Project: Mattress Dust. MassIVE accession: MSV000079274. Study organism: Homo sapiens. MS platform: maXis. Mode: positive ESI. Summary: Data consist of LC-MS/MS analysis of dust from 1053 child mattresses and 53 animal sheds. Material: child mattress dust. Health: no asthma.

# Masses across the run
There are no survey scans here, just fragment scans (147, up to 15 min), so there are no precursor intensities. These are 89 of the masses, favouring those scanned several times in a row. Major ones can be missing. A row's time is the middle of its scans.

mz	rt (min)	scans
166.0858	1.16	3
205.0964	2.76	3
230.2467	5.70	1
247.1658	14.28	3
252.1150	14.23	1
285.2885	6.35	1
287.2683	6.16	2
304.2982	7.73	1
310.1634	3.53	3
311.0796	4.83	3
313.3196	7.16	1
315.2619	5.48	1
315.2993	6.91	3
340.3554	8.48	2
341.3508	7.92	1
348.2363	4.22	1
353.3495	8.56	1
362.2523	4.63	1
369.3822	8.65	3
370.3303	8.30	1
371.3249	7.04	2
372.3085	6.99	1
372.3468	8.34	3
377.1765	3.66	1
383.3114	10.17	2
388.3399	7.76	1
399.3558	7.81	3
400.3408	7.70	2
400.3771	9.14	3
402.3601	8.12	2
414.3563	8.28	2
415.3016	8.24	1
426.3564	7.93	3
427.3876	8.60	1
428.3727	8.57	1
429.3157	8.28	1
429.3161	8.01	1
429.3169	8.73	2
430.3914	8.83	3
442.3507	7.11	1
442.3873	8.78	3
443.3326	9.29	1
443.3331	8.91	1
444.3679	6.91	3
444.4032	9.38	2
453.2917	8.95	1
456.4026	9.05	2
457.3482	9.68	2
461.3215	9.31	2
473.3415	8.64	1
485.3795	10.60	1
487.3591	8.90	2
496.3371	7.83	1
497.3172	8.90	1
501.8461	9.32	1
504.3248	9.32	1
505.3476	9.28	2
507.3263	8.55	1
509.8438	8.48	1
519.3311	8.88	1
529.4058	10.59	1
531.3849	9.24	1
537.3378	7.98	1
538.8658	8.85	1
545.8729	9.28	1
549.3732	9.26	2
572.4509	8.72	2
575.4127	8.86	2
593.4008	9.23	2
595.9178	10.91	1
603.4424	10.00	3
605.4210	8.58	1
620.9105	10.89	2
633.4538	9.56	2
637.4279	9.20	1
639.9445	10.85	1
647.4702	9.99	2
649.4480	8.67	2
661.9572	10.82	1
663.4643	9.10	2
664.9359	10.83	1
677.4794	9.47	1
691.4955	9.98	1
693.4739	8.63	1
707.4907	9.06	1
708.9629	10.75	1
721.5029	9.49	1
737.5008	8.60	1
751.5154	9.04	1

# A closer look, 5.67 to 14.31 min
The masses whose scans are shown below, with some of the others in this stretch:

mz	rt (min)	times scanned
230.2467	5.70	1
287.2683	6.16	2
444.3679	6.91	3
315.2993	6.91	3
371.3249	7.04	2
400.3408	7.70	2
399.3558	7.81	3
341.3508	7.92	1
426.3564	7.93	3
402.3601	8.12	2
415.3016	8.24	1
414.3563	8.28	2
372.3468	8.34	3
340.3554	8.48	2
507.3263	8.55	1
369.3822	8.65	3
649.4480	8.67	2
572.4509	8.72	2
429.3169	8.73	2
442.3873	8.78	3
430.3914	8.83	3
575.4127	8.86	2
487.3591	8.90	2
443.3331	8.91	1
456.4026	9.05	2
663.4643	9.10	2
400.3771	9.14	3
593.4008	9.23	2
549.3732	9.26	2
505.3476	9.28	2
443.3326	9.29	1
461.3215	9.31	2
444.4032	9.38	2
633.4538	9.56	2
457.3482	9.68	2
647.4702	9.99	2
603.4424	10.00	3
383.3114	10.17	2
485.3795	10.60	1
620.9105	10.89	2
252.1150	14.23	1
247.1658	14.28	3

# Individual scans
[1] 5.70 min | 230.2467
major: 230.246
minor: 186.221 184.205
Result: Composition C14H32NO+; not identified further.
Peak assignments:
- m/z 184.205 C12H26N+ (loss of C2H6O)
- m/z 186.221 C12H28N+ (loss of C2H4O)
- m/z 230.246 C14H32NO+ precursor

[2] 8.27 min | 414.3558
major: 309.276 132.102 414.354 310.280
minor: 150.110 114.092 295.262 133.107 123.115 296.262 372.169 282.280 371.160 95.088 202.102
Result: Composition C24H48NO4+; not identified further. Class: Fatty Acyls.
Peak assignments:
- m/z 114.092 C6H12NO+
- m/z 132.102 C6H14NO2+
- m/z 150.110 C6H16NO3+
- m/z 295.262 C19H35O2+
- m/z 309.276 C20H37O2+
- m/z 414.354 C24H48NO4+ precursor

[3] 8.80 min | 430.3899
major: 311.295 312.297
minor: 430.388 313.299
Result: Tentatively bis(2-hydroxyethyl)-methyl-(2-octadecanoyloxyethyl)azanium, CCCCCCCCCCCCCCCCCC(=O)OCC[N+](C)(CCO)CCO or a related isomer (C25H52NO4, [M]+).
Peak assignments:
- m/z 311.295 C20H39O2+
- m/z 430.388 C25H52NO4+ precursor

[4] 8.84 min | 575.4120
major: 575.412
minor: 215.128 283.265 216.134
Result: C29H60NaO9+; most likely C29H60O9 as [M+Na]+. No structure assigned. Class: Organooxygen compounds. This ion alone may not settle the call.
Peak assignments:
- m/z 283.265 C18H35O2+
- m/z 575.412 C29H60NaO9+ precursor

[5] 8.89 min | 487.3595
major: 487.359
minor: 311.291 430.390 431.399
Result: C25H52NaO7+; most likely C25H52O7 as [M+Na]+. No structure assigned. This ion alone may not settle the call.
Peak assignments:
- m/z 311.291 C20H39O2+
- m/z 487.359 C25H52NaO7+ precursor

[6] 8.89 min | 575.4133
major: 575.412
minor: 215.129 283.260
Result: C29H60NaO9+; most likely C29H60O9 as [M+Na]+. No structure assigned. Class: Organooxygen compounds. This ion alone may not settle the call.
Peak assignments:
- m/z 215.129 C11H19O4+
- m/z 283.260 C18H35O2+
- m/z 575.412 C29H60NaO9+ precursor

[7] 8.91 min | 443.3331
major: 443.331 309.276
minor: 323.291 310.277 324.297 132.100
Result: C23H48NaO6+; most likely C23H48O6 as [M+Na]+. No structure assigned. Class: Organooxygen compounds. This ion alone may not settle the call.

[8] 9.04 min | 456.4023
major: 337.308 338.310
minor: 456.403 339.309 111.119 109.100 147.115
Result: Formula candidates: C27H54NO4+ 0.43. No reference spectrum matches.

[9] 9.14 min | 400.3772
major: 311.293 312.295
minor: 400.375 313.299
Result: Tentatively 2-hydroxyethyl-dimethyl-(2-octadecanoyloxyethyl)azanium, CCCCCCCCCCCCCCCCCC(=O)OCC[N+](C)(C)CCO or a related isomer (C24H50NO3, [M]+).
Peak assignments:
- m/z 311.293 C20H39O2+ (loss of C4H11NO)
- m/z 400.375 C24H50NO3+ precursor

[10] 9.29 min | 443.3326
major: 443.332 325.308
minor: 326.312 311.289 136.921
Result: C23H48NaO6+; most likely C23H48O6 as [M+Na]+. No structure assigned. Class: Organooxygen compounds. This ion alone may not settle the call.
Peak assignments:
- m/z 325.308 C21H41O2+
- m/z 443.332 C23H48NaO6+ precursor

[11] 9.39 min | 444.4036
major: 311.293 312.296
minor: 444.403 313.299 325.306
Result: Ion formula probably C26H54NO4+.
Possible structures for C26H54NO4 [M]+ (probability):
- CCCCCCCCCCCCCCCCCC(=O)OCC[N+](C)(C)CCOCCO (in silico) (11%)
- something else (89%)
Peak assignments:
- m/z 311.293 C20H39O2+
- m/z 444.403 C26H54NO4+ precursor

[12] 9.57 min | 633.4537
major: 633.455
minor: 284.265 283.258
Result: Ion formula probably C32H66NaO10+. This ion alone may not settle the call.

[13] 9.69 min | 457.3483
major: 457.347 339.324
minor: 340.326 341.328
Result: C24H50NaO6+; most likely C24H50O6 as [M+Na]+. No structure assigned. Class: Organooxygen compounds. This ion alone may not settle the call.
Peak assignments:
- m/z 339.324 C22H43O2+
- m/z 457.347 C24H50NaO6+ precursor

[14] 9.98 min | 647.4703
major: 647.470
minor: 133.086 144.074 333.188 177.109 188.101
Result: Ion formula probably C33H68NaO10+. This scan alone may not settle the call.

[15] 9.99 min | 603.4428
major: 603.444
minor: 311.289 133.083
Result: Ion formula probably C31H64NaO9+. This scan alone may not settle the call.

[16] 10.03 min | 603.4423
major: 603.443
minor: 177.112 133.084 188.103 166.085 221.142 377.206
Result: Ion formula probably C31H64NaO9+. This scan alone may not settle the call.

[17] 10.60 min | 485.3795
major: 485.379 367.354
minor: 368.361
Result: C26H54NaO6+; most likely C26H54O6 as [M+Na]+. No structure assigned. This ion alone may not settle the call.
Peak assignments:
- m/z 367.354 C24H47O2+
- m/z 485.379 C26H54NaO6+ precursor

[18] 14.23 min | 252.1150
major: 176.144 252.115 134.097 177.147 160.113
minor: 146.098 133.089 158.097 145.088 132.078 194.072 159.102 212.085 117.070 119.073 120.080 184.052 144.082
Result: Formula candidates: C14H19ClNO+ 0.30. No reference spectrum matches.

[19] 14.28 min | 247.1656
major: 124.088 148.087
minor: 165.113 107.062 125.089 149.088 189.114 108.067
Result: Ion formula probably C12H19N6+.
Peak assignments:
- m/z 107.062 C6H7N2+
- m/z 124.088 C6H10N3+
- m/z 148.087 C8H10N3+ (loss of C4H9N3)
- m/z 165.113 C8H13N4+ (loss of C4H6N2)

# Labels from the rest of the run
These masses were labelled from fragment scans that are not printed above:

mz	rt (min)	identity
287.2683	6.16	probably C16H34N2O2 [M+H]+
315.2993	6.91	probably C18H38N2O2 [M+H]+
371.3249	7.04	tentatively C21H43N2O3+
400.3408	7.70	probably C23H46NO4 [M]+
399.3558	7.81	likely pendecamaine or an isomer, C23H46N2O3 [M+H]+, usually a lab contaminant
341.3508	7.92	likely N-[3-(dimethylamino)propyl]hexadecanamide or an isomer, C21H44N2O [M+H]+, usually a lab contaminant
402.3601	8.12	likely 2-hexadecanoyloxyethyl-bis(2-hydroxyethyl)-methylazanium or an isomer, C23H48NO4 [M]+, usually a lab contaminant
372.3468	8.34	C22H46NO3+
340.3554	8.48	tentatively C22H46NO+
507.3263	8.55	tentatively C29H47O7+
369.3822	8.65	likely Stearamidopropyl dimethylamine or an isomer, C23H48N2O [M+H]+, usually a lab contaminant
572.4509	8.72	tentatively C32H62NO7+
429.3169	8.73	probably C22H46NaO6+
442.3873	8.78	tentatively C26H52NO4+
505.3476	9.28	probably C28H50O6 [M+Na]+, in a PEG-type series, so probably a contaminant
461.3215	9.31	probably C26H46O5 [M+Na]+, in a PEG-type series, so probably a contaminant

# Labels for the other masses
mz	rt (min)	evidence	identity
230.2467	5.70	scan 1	C14H32NO+
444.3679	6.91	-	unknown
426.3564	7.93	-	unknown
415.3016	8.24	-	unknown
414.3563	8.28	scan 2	C24H48NO4+
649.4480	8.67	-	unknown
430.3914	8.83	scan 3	tentatively bis(2-hydroxyethyl)-methyl-(2-octadecanoyloxyethyl)azanium or an isomer, C25H52NO4 [M]+, usually a lab contaminant
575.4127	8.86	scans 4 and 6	probably C29H60O9 [M+Na]+
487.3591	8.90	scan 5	probably C25H52O7 [M+Na]+
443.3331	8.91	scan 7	probably C23H48O6 [M+Na]+
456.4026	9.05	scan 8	unknown
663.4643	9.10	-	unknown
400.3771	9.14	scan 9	tentatively 2-hydroxyethyl-dimethyl-(2-octadecanoyloxyethyl)azanium or an isomer, C24H50NO3 [M]+, usually a lab contaminant
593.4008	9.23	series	probably an ethoxylated polymer, in a series 44.026 Da apart in neutral mass
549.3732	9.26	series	probably an ethoxylated polymer, in a series 44.026 Da apart in neutral mass
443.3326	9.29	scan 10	probably C23H48O6 [M+Na]+
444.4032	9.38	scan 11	tentatively C26H54NO4+
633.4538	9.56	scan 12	tentatively C32H66NaO10+
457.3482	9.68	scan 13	probably C24H50O6 [M+Na]+
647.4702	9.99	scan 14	tentatively C33H68NaO10+
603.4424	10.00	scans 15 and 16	tentatively C31H64NaO9+
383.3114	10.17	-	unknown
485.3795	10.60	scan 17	probably C26H54O6 [M+Na]+
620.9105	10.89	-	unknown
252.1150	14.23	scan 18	unknown
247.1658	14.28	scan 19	tentatively C12H19N6+